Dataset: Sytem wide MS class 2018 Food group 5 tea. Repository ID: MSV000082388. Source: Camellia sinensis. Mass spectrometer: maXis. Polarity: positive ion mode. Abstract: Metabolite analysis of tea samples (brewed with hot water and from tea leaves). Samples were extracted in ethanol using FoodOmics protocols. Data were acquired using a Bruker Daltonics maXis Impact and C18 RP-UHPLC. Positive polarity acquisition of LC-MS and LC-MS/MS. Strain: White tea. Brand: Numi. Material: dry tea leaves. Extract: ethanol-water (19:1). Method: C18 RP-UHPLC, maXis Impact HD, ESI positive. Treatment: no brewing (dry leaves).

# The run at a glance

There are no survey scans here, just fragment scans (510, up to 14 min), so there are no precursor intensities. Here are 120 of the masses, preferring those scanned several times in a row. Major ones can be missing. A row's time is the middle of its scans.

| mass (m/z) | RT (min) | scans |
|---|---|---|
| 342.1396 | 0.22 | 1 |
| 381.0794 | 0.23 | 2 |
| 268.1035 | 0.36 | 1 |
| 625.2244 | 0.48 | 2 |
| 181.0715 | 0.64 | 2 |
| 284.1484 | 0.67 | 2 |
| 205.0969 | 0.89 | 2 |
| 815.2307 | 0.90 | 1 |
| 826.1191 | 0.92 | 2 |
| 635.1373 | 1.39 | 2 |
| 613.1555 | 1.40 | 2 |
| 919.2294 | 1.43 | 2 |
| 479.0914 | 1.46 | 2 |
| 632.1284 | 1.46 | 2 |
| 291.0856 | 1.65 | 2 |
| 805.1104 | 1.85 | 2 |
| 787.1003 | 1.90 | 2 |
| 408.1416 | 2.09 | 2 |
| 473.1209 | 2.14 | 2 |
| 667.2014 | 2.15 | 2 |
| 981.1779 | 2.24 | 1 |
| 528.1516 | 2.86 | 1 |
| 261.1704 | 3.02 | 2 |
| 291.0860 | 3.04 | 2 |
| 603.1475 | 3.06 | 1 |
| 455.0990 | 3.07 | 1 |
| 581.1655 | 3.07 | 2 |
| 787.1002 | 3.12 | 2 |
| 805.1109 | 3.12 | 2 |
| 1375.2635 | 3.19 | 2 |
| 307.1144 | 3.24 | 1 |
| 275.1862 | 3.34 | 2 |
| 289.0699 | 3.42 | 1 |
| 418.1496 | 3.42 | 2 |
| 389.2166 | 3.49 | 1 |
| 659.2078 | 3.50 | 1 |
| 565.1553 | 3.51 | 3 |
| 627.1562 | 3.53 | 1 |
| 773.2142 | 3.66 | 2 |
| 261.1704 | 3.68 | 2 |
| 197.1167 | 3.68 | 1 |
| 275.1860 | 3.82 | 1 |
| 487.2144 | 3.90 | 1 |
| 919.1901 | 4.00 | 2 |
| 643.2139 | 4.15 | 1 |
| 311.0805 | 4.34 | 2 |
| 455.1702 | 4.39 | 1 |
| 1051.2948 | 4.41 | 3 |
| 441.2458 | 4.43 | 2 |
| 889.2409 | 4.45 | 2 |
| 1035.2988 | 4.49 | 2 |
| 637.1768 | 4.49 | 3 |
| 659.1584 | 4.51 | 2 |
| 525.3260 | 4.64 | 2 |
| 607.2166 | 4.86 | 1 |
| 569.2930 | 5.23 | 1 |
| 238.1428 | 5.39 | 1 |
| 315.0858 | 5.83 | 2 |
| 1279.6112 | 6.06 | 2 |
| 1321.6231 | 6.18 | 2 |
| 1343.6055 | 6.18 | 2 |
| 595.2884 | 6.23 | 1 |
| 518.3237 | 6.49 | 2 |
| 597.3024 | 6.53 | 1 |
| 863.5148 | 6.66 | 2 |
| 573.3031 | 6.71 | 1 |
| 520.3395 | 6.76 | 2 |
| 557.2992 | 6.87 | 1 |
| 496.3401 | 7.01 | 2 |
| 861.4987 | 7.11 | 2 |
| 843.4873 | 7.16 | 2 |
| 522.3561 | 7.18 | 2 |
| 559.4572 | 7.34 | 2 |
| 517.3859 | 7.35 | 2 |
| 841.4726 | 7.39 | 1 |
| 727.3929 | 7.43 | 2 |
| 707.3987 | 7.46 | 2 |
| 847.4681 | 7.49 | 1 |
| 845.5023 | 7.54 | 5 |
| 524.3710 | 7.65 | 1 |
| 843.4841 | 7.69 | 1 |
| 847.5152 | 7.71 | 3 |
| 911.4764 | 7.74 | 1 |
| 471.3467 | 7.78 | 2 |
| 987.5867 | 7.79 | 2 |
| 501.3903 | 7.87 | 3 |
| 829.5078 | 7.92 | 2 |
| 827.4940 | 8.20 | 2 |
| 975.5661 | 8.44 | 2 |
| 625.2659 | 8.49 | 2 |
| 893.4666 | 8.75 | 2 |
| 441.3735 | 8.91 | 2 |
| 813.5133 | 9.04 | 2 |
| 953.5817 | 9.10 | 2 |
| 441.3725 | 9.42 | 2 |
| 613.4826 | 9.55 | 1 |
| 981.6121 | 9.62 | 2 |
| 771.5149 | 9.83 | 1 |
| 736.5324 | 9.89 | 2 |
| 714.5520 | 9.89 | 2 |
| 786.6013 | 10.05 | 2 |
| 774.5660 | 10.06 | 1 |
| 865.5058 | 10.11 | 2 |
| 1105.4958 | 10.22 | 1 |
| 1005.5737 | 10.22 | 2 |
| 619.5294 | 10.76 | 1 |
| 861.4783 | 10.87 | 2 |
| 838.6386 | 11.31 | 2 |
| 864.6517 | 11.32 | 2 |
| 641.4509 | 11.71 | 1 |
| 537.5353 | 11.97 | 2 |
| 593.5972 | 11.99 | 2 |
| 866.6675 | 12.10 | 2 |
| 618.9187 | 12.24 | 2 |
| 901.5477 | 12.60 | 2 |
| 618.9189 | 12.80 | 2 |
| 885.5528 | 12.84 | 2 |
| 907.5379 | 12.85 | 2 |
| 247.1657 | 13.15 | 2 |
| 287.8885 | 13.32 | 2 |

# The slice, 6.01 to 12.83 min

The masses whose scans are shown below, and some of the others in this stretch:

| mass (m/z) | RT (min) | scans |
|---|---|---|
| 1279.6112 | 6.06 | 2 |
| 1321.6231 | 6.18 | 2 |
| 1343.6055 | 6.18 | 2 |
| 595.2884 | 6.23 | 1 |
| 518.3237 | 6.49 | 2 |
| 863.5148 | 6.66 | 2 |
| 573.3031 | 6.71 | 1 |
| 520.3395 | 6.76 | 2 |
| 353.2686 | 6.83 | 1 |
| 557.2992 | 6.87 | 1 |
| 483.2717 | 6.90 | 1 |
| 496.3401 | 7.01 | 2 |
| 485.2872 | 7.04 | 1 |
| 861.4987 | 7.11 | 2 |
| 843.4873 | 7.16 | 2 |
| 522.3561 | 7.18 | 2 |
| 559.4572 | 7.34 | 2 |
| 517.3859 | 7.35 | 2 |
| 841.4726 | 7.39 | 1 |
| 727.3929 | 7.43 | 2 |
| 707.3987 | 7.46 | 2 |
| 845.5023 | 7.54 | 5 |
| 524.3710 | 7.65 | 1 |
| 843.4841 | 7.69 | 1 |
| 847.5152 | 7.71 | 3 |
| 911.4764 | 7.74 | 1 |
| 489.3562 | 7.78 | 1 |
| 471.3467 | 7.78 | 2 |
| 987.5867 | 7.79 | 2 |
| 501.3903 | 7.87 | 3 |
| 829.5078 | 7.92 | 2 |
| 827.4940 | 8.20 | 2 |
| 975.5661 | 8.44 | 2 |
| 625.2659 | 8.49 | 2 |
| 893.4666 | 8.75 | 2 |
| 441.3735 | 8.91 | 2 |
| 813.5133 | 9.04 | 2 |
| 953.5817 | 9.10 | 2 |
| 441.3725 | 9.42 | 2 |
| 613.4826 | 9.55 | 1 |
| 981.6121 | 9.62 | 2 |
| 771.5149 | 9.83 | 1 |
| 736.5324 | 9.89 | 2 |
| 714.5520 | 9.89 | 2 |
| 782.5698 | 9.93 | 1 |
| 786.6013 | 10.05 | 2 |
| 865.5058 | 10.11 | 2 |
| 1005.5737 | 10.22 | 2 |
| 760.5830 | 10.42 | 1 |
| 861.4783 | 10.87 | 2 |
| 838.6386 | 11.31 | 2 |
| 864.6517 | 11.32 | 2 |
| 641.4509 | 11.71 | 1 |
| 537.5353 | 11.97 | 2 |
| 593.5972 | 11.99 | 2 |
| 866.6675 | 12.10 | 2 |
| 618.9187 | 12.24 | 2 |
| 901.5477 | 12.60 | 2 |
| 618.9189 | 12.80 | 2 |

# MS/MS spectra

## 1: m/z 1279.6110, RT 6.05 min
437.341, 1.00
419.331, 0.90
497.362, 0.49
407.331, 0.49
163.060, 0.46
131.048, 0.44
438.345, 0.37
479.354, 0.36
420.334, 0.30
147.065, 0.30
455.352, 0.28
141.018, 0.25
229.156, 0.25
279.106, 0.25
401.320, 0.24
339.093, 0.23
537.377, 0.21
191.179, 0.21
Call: Unassigned.

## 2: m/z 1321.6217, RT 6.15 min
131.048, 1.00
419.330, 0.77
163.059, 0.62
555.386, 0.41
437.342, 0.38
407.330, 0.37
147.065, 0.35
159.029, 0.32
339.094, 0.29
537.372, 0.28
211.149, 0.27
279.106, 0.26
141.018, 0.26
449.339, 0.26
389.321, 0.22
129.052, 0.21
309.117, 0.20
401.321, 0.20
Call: [M+H]+ of C66H96O27; a weak lead is Assamsaponin J, CC(=O)OC1C(OC(=O)C=Cc2ccccc2)C2(CO)C(OC(C)=O)CC3(C)C(=CCC4C5(C)CCC(OC6OC(C(=O)O)C(O)C(OC7OCC(O)C(O)C7OC7OC(C)C(O)C(O)C7O)C6OC6OC(CO)C(O)C(O)C6O)C(C)(C)C5CCC43C)C2CC1(C)C or something close to it. Confidence 0.51. Class: Prenol lipids.
Ranked candidates for C66H96O27 [M+H]+:
  Assamsaponin J, CC(=O)OC1C(OC(=O)C=Cc2ccccc2)C2(CO)C(OC(C)=O)CC3(C)C(=CCC4C5(C)CCC(OC6OC(C(=O)O)C(O)C(OC7OCC(O)C(O)C7OC7OC(C)C(O)C(O)C7O)C6OC6OC(CO)C(O)C(O)C6O)C(C)(C)C5CCC43C)C2CC1(C)C, p=0.35
  other, p=0.65
Peak formulas, by exact mass:
  131.048 = C9H7O+
  141.018 = C6H5O4+
  147.065 = C6H11O4+
  159.029 = C6H7O5+
  163.059 = C6H11O5+
  211.149 = C16H19+
  279.106 = C11H19O8+
  309.117 = C12H21O9+
  339.094 = C12H19O11+
  389.321 = C29H41+
  401.321 = C30H41+
  407.330 = C29H43O+
  419.330 = C30H43O+
  437.342 = C30H45O2+
  449.339 = C31H45O2+

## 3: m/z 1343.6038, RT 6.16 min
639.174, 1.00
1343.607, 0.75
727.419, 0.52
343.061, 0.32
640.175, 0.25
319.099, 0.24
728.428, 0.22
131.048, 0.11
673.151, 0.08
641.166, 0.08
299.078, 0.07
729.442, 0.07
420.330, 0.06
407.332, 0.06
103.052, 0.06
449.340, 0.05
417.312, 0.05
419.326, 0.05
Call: Elutes with scan 2, and together they fit one molecule, C66H96O27, as [M+H]+ there and [M+Na]+ here. So this ion is probably C66H96NaO27+.

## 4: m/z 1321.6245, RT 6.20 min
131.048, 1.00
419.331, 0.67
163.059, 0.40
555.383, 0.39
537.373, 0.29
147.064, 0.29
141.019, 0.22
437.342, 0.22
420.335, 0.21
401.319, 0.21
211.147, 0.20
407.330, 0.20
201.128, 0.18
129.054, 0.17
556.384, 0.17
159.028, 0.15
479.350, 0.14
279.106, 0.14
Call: [M+H]+ of C66H96O27; a weak lead is Assamsaponin J, CC(=O)OC1C(OC(=O)C=Cc2ccccc2)C2(CO)C(OC(C)=O)CC3(C)C(=CCC4C5(C)CCC(OC6OC(C(=O)O)C(O)C(OC7OCC(O)C(O)C7OC7OC(C)C(O)C(O)C7O)C6OC6OC(CO)C(O)C(O)C6O)C(C)(C)C5CCC43C)C2CC1(C)C or something close to it. Confidence 0.51. Class: Prenol lipids.
Ranked candidates for C66H96O27 [M+H]+:
  Assamsaponin J, CC(=O)OC1C(OC(=O)C=Cc2ccccc2)C2(CO)C(OC(C)=O)CC3(C)C(=CCC4C5(C)CCC(OC6OC(C(=O)O)C(O)C(OC7OCC(O)C(O)C7OC7OC(C)C(O)C(O)C7O)C6OC6OC(CO)C(O)C(O)C6O)C(C)(C)C5CCC43C)C2CC1(C)C, p=0.35
  other, p=0.65
Peak formulas, by exact mass:
  129.054 = C6H9O3+
  131.048 = C9H7O+
  141.019 = C6H5O4+
  147.064 = C6H11O4+
  159.028 = C6H7O5+
  163.059 = C6H11O5+
  201.128 = C14H17O+
  211.147 = C16H19+
  279.106 = C11H19O8+
  401.319 = C30H41+
  407.330 = C29H43O+
  419.331 = C30H43O+
  437.342 = C30H45O2+
  479.350 = C32H47O3+

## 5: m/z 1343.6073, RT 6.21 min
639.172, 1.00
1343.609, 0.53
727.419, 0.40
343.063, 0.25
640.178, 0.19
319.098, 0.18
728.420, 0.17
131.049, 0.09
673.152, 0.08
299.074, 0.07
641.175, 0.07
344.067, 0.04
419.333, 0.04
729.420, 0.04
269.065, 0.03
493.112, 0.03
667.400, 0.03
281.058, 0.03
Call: Comes out with scan 2, and the two masses fit one molecule, C66H96O27, as [M+H]+ there and [M+Na]+ here. So this ion is probably C66H96NaO27+.

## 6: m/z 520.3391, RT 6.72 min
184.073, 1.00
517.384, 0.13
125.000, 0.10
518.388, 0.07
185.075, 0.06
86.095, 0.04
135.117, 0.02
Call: Probably LPC 18:2, C26H50NO7P, as [M+H]+. Confidence 0.83.
Peak formulas, by exact mass:
  86.095 = C5H12N+
  125.000 = C2H6O4P+
  184.073 = C5H15NO4P+

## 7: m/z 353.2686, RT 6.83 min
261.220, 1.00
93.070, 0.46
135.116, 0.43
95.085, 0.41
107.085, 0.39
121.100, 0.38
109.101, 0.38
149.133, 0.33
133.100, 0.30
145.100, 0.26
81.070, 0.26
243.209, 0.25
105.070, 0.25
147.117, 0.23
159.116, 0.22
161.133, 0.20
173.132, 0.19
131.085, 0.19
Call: Ion formula C21H37O4+; adduct and structure open. Confidence 1.00. Class: Fatty Acyls.
Peak formulas, by exact mass:
  81.070 = C6H9+
  93.070 = C7H9+
  95.085 = C7H11+
  105.070 = C8H9+
  107.085 = C8H11+
  109.101 = C8H13+
  121.100 = C9H13+
  131.085 = C10H11+
  133.100 = C10H13+
  135.116 = C10H15+
  145.100 = C11H13+
  147.117 = C11H15+
  149.133 = C11H17+
  159.116 = C12H15+
  161.133 = C12H17+
  173.132 = C13H17+
  243.209 = C18H27+
  261.220 = C18H29O+ (C3H8O3 lost)

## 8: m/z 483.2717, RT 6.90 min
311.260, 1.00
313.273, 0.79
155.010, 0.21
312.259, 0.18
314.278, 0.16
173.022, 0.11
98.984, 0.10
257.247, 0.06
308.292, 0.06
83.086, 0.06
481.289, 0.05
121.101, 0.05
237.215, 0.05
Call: Ion formula C22H44O9P+; adduct and structure open. Confidence 1.00. Class: Glycerophospholipids.
Peak formulas, by exact mass:
  83.086 = C6H11+
  98.984 = H4O4P+
  121.101 = C9H13+
  155.010 = C3H8O5P+
  257.247 = C16H33O2+
  313.273 = C19H37O3+

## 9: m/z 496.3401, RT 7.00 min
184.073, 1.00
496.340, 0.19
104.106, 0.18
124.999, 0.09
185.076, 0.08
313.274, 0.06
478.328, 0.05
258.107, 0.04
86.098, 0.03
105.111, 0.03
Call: lysophosphatidylcholine; LPC 16:0; C24H50NO7P; [M+H]+. Branching and the place of the chain on the backbone are not determined.
Peak formulas, by exact mass:
  104.106 = C5H14NO+
  124.999 = C2H6O4P+
  184.073 = C5H15NO4P+
  313.274 = C19H37O3+
  478.328 = C24H49NO6P+ (H2O lost)
  496.340 = C24H51NO7P+ (precursor)

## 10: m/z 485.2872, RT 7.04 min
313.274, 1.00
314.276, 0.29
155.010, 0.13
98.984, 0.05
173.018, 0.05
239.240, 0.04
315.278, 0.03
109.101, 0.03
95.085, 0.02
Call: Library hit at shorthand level: LPG 16:0 | C22H45O9P | [M+H]+. Branching and the place of the chain on the backbone are not determined. (lysophosphatidylglycerol).
Peak formulas, by exact mass:
  109.101 = C8H13+
  155.010 = C3H8O5P+
  313.274 = C19H37O3+

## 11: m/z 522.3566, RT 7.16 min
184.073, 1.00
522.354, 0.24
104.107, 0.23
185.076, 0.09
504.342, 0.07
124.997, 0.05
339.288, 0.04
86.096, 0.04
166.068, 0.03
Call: Lipid: LPC 18:1 (C26H52NO7P, [M+H]+).
Peak formulas, by exact mass:
  104.107 = C5H14NO+
  184.073 = C5H15NO4P+
  339.288 = C21H39O3+
  504.342 = C26H51NO6P+ (H2O lost)
  522.354 = C26H53NO7P+ (precursor)

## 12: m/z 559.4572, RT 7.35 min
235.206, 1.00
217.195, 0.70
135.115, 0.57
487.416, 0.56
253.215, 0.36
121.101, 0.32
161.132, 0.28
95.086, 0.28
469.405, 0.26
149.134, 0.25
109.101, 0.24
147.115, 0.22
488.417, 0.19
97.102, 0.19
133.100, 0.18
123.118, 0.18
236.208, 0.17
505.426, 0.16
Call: Ion C32H63O7+, likely [M+H]+ of C32H62O7; structure open. Confidence 0.94.
Ranked candidates for C32H62O7 [M+H]+:
  O=C(O)CCCCCCCCC(O)CCCCCCOC(=O)CCCCCCCCC(O)CCCCCCO, p=0.17
  O=C(O)CCCCCCCCC(CCCCCCO)OC(=O)CCCCCCCCC(O)CCCCCCO, p=0.06
  other, p=0.77
Peak formulas, by exact mass:
  95.086 = C7H11+
  109.101 = C8H13+
  121.101 = C9H13+
  123.118 = C9H15+
  133.100 = C10H13+
  161.132 = C12H17+
  217.195 = C16H25+
  235.206 = C16H27O+
  253.215 = C16H29O2+
  469.405 = C32H53O2+
  487.416 = C32H55O3+
  505.426 = C32H57O4+ (3 H2O lost)

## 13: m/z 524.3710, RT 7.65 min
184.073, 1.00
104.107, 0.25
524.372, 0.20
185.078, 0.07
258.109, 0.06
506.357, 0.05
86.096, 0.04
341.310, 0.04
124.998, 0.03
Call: [M+H]+ of LPC 18:0, C26H54NO7P (rule-based lipid annotation).
Peak formulas, by exact mass:
  104.107 = C5H14NO+
  184.073 = C5H15NO4P+
  258.109 = C8H21NO6P+
  506.357 = C26H53NO6P+ (H2O lost)
  524.372 = C26H55NO7P+ (precursor)

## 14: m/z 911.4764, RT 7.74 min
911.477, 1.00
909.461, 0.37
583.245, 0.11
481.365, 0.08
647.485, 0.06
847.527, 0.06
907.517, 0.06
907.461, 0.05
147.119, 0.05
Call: Tentative composition C48H72NaO15+.

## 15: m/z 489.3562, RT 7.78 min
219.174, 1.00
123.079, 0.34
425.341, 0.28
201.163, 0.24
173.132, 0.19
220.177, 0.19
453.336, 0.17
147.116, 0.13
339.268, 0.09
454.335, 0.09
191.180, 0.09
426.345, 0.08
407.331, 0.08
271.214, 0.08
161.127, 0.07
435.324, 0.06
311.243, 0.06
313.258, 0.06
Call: Ion formula C30H49O5+; adduct and structure open. Confidence 0.99.
Ranked candidates for C30H48O5 [M+H]+:
  euscaphic acid, CC1CCC2(C(=O)O)CCC3(C)C(=CCC4C5(C)CC(O)C(O)C(C)(C)C5CCC43C)C2C1(C)O, p=0.16
  CC(CC(O)C(C)(C)C(=O)O)C1=C2CC(O)C3C4(C)CCC(=O)C(C)(C)C4CCC3(C)C2(C)CC1, p=0.10
  CC1(C)CCC2(C(=O)O)CCC3(C)C4(C)CCC5C(C)(C)C(O)CCC5(C)C4C(=O)CC3(O)C2C1, p=0.04
  other, p=0.70
Peak formulas, by exact mass:
  123.079 = C8H11O+
  147.116 = C11H15+
  173.132 = C13H17+
  191.180 = C14H23+
  201.163 = C15H21+
  219.174 = C15H23O+
  339.268 = C24H35O+
  407.331 = C29H43O+
  425.341 = C29H45O2+ (CH2O2 + H2O lost)
  435.324 = C30H43O2+ (3 H2O lost)
  453.336 = C30H45O3+ (2 H2O lost)

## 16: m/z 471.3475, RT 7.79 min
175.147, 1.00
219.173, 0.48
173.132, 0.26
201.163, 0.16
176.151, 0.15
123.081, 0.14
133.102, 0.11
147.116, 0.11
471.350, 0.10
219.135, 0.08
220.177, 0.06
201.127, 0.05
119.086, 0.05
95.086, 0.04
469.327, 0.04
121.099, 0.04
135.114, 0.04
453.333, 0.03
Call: Ion formula C30H47O4+; adduct and structure open. Confidence 0.99. Class: Prenol lipids.
Peak formulas, by exact mass:
  95.086 = C7H11+
  119.086 = C9H11+
  123.081 = C8H11O+
  133.102 = C10H13+
  147.116 = C11H15+
  173.132 = C13H17+
  175.147 = C13H19+
  201.127 = C14H17O+
  201.163 = C15H21+
  219.173 = C15H23O+
  471.350 = C30H47O4+ (precursor)

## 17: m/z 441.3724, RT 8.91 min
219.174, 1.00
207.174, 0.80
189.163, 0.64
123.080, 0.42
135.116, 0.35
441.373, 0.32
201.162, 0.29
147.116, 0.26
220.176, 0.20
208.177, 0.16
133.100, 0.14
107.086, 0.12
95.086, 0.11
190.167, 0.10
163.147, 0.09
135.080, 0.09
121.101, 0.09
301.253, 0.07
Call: Ion formula C30H49O2+; adduct and structure open. Confidence 1.00.
Peak formulas, by exact mass:
  95.086 = C7H11+
  107.086 = C8H11+
  121.101 = C9H13+
  123.080 = C8H11O+
  133.100 = C10H13+
  135.080 = C9H11O+
  135.116 = C10H15+
  147.116 = C11H15+
  163.147 = C12H19+
  189.163 = C14H21+
  201.162 = C15H21+
  207.174 = C14H23O+
  219.174 = C15H23O+
  301.253 = C21H33O+
  441.373 = C30H49O2+ (precursor)

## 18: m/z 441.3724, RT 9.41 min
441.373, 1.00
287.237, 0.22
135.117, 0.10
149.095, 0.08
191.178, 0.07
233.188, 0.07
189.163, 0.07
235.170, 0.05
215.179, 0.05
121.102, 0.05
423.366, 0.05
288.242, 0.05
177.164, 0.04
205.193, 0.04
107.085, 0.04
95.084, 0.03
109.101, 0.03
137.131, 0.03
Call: C30H48O2, [M+H]+: 11-oxo-alpha-amyrin or an isomer (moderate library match). CC1CCC2(C)CCC3(C)C(=CC(=O)C4C5(C)CCC(O)C(C)(C)C5CCC43C)C2C1C. Belongs to Lipids and lipid-like molecules > Prenol lipids.
Peak formulas, by exact mass:
  95.084 = C7H11+
  107.085 = C8H11+
  109.101 = C8H13+
  135.117 = C10H15+
  137.131 = C10H17+
  149.095 = C10H13O+
  177.164 = C13H21+
  189.163 = C14H21+
  191.178 = C14H23+
  215.179 = C16H23+
  233.188 = C16H25O+
  235.170 = C15H23O2+
  287.237 = C20H31O+
  441.373 = C30H49O2+ (precursor)

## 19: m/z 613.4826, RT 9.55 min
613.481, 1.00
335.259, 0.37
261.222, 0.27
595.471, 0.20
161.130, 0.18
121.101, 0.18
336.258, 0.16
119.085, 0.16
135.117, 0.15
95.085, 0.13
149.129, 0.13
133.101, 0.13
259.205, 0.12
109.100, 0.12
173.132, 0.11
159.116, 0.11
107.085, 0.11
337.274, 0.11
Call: Ion C39H65O5+, likely [M+H]+ of C39H64O5; structure open. Confidence 0.92.
Peak formulas, by exact mass:
  95.085 = C7H11+
  107.085 = C8H11+
  109.100 = C8H13+
  119.085 = C9H11+
  121.101 = C9H13+
  133.101 = C10H13+
  135.117 = C10H15+
  159.116 = C12H15+
  173.132 = C13H17+
  259.205 = C18H27O+
  261.222 = C18H29O+
  335.259 = C21H35O3+
  337.274 = C21H37O3+
  595.471 = C39H63O4+ (H2O lost)
  613.481 = C39H65O5+ (precursor)

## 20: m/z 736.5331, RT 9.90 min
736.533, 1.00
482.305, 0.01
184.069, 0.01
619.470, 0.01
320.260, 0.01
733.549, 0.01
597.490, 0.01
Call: A weak lead: HexCer 34:2;O3, C40H75NO9, [M+Na]+. Another ion of the same compound would help confirm this. Confidence 0.86.
Peak formulas, by exact mass:
  482.305 = C24H45NNaO7+
  597.490 = C39H65O4+
  736.533 = C40H75NNaO9+ (precursor)

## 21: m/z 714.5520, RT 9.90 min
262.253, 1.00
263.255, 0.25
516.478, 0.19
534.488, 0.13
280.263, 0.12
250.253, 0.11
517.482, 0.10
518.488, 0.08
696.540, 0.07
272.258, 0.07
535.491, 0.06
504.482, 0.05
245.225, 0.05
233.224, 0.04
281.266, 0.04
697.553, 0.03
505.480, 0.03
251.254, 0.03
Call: Appears at about the same time as scan 20, and together they fit one molecule, C40H75NO9, as [M+Na]+ there and [M+H]+ here. A weak lead: HexCer 34:2;O3, C40H75NO9, [M+H]+. Confidence 0.53.
Peak formulas, by exact mass:
  245.225 = C18H29+
  250.253 = C17H32N+
  262.253 = C18H32N+
  272.258 = C16H34NO2+
  280.263 = C18H34NO+
  516.478 = C34H62NO2+
  517.482 = C31H65O5+
  518.488 = C34H64NO2+
  534.488 = C34H64NO3+
  696.540 = C40H74NO8+ (H2O lost)

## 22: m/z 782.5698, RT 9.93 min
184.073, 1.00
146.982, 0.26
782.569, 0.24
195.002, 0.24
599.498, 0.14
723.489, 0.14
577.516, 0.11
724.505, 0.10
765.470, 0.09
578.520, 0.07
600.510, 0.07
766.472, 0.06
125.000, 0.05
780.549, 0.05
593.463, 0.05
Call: Ion formula C42H82NNaO8P+; adduct and structure open. Confidence 0.97. Class: Glycerophospholipids.
Peak formulas, by exact mass:
  146.982 = C2H5NaO4P+
  195.002 = C3H9NaO6P+
  723.489 = C39H73NaO8P+ (C3H9N lost)
  782.569 = C42H82NNaO8P+ (precursor)

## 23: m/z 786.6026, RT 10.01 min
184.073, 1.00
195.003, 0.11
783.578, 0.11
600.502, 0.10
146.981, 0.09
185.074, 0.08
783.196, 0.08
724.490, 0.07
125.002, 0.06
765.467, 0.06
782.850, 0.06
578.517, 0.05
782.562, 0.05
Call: Ion formula C44H85NO8P+; adduct and structure open. Confidence 0.99.
Peak formulas, by exact mass:
  184.073 = C5H15NO4P+

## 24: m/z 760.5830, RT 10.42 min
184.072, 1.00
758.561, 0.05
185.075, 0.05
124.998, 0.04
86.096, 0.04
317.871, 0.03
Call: [M+H]+ of PC 34:1, C42H82NO8P (rule-based lipid annotation).
Peak formulas, by exact mass:
  184.072 = C5H15NO4P+

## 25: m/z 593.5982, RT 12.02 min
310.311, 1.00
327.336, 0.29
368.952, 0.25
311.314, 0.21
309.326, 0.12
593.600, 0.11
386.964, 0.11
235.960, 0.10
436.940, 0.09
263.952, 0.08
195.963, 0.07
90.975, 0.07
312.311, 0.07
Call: Likely CCCCCCCCCCCCCCCCCC(=O)NCCNC(=O)CCCCCCCCCCCCCCCCC or a close isomer (C38H76N2O2, [M+H]+). Confidence 0.73. Class: Fatty Acyls.
Peak formulas, by exact mass:
  309.326 = C20H41N2+
  310.311 = C20H40NO+
  327.336 = C20H43N2O+
  593.600 = C38H77N2O2+ (precursor)

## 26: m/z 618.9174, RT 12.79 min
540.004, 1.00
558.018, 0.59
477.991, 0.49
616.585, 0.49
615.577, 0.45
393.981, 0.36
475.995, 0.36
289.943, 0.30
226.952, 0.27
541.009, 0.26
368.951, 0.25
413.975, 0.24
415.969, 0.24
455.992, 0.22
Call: Likely inorganic or metal-containing ion. A better scan would help confirm this. Confidence 0.78.

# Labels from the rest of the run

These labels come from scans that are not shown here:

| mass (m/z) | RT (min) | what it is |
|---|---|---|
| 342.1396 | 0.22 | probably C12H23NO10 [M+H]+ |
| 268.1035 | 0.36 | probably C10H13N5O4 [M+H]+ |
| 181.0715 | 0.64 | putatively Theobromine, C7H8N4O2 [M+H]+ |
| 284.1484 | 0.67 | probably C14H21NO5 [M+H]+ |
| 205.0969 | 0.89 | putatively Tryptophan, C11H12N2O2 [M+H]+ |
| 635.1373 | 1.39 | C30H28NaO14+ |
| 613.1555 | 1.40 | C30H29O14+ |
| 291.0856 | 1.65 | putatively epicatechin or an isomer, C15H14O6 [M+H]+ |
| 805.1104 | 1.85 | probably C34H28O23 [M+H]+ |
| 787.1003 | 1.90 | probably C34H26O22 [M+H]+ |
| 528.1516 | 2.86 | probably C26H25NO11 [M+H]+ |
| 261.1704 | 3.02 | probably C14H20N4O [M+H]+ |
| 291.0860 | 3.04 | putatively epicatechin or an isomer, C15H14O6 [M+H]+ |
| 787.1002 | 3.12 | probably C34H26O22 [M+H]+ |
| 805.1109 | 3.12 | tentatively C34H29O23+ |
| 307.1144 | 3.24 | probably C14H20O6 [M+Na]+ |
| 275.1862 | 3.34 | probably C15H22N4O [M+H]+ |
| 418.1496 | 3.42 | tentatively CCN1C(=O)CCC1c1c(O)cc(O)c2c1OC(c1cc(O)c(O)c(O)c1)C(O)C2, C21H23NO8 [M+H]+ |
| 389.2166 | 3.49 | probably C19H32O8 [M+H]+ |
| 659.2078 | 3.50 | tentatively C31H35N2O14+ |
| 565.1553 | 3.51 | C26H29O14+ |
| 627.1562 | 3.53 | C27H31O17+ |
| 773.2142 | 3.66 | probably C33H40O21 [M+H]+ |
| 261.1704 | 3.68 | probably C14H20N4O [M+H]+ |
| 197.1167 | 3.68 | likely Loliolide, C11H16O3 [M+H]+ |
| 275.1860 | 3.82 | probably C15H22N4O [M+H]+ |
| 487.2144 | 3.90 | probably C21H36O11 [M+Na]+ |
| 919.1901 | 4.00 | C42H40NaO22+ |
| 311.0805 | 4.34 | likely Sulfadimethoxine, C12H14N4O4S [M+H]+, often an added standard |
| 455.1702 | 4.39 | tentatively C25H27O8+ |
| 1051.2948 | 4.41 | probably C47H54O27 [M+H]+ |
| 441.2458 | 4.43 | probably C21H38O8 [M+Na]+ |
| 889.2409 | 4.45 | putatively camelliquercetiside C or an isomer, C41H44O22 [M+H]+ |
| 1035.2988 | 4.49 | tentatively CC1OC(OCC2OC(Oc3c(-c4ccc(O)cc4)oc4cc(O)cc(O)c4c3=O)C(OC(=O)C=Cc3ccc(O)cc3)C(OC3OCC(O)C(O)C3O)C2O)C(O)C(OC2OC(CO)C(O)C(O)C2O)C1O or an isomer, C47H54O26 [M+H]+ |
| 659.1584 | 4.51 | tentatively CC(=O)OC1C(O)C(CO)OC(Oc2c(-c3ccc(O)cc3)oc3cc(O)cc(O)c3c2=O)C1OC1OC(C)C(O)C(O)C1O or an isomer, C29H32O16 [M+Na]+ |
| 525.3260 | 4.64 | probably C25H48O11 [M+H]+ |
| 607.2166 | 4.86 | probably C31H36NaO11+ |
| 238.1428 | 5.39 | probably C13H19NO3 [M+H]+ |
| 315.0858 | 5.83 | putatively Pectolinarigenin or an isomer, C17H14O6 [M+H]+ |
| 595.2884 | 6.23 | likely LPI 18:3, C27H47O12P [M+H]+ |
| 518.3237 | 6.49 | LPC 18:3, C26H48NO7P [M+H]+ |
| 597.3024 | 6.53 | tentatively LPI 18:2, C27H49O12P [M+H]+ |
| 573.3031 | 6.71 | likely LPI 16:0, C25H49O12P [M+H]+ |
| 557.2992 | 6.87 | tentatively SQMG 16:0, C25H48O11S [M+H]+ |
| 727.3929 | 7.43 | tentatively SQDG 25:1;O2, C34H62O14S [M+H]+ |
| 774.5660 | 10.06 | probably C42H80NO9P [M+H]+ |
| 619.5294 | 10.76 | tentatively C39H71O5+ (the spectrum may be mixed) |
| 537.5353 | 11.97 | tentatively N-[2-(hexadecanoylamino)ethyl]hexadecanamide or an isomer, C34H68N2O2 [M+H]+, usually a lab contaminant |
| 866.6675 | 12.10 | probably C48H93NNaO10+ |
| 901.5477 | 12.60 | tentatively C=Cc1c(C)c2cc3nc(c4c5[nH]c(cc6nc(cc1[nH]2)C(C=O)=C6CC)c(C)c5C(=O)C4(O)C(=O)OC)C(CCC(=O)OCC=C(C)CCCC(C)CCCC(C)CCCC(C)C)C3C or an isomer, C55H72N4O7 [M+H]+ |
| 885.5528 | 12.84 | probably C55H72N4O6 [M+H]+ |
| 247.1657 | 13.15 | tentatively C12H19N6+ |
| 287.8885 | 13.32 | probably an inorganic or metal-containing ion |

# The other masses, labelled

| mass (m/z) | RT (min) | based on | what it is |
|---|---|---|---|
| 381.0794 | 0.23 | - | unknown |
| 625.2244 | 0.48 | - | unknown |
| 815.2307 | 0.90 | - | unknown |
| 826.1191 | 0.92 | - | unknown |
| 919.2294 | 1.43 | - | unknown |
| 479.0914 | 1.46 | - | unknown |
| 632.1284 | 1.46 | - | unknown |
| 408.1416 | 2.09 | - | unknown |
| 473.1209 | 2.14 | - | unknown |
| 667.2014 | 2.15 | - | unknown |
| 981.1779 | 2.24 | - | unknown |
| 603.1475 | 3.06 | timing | probably [2M+Na]+ of the molecule that gives 291.0860 (putatively epicatechin or an isomer) |
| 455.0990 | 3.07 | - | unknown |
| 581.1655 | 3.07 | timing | probably [2M+H]+ of the molecule that gives 291.0860 (putatively epicatechin or an isomer) |
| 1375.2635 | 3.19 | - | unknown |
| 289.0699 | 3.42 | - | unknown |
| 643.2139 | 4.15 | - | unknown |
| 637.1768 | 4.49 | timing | probably [M+H]+ of the molecule that gives 659.1584 (C29H32O16) |
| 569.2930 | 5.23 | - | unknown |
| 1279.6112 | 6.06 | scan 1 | unknown |
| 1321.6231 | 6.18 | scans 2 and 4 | tentatively Assamsaponin J or an isomer, C66H96O27 [M+H]+ |
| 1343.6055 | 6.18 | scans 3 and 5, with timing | probably [M+Na]+ of the molecule that gives 1321.6231 (tentatively Assamsaponin J or an isomer) |
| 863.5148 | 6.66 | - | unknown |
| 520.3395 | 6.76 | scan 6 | likely LPC 18:2, C26H50NO7P [M+H]+ |
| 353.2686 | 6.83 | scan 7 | C21H37O4+ |
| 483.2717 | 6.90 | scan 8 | C22H44O9P+ |
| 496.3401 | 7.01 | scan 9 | LPC 16:0, C24H50NO7P [M+H]+ |
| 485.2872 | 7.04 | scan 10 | putatively LPG 16:0, C22H45O9P [M+H]+ |
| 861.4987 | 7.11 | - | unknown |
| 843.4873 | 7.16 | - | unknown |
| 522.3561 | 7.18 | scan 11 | LPC 18:1, C26H52NO7P [M+H]+ |
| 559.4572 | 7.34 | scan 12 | probably C32H62O7 [M+H]+ |
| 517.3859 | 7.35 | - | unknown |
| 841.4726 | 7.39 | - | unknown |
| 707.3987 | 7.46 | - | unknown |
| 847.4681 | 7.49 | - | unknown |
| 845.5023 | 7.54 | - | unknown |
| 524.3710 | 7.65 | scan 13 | LPC 18:0, C26H54NO7P [M+H]+ |
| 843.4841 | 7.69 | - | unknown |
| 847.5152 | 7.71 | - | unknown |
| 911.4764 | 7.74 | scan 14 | tentatively C48H72NaO15+ |
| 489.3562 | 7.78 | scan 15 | C30H49O5+ |
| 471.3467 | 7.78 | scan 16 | C30H47O4+ |
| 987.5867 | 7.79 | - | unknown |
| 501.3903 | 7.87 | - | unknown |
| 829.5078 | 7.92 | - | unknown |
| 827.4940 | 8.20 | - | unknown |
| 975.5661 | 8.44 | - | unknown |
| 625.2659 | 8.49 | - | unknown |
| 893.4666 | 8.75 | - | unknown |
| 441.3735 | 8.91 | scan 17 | C30H49O2+ |
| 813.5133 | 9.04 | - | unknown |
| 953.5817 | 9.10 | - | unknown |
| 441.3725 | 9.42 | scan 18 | tentatively 11-oxo-alpha-amyrin or an isomer, C30H48O2 [M+H]+ |
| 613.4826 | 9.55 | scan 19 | probably C39H64O5 [M+H]+ |
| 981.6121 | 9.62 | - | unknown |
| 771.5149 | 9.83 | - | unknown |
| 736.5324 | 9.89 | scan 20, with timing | probably [M+Na]+ of the molecule that gives 714.5520 (tentatively HexCer 34:2;O3) |
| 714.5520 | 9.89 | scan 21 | tentatively HexCer 34:2;O3, C40H75NO9 [M+H]+ |
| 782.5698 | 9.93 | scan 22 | C42H82NNaO8P+ |
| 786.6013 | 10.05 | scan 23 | C44H85NO8P+ |
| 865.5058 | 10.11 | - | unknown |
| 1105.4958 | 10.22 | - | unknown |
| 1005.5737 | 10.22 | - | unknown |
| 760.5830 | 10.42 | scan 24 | PC 34:1, C42H82NO8P [M+H]+ |
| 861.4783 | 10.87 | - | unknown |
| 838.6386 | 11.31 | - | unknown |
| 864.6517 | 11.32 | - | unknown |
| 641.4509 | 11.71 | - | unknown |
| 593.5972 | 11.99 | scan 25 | likely CCCCCCCCCCCCCCCCCC(=O)NCCNC(=O)CCCCCCCCCCCCCCCCC or an isomer, C38H76N2O2 [M+H]+, usually a lab contaminant |
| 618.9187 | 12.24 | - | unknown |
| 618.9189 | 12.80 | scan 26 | probably an inorganic or metal-containing ion |
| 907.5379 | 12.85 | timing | probably [M+Na]+ of the molecule that gives 885.5528 (C55H72N4O6) |

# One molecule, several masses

- At 3.04 min, 3 masses probably come from one molecule, putatively epicatechin or an isomer (C15H14O6): 291.0860 [M+H]+, 581.1655 [2M+H]+ and 603.1475 [2M+Na]+.
- At 4.51 min, 2 masses probably come from one molecule, tentatively CC(=O)OC1C(O)C(CO)OC(Oc2c(-c3ccc(O)cc3)oc3cc(O)cc(O)c3c2=O)C1OC1OC(C)C(O)C(O)C1O or an isomer (C29H32O16): 659.1584 [M+Na]+ and 637.1768 [M+H]+.
- At 6.18 min, 2 masses probably come from one molecule, tentatively Assamsaponin J or an isomer (C66H96O27): 1321.6231 [M+H]+ and 1343.6055 [M+Na]+.
- At 9.89 min, 2 masses probably come from one molecule, tentatively HexCer 34:2;O3 (C40H75NO9): 714.5520 [M+H]+ and 736.5324 [M+Na]+.
- At 12.84 min, 2 masses probably come from one molecule, C55H72N4O6: 885.5528 [M+H]+ and 907.5379 [M+Na]+.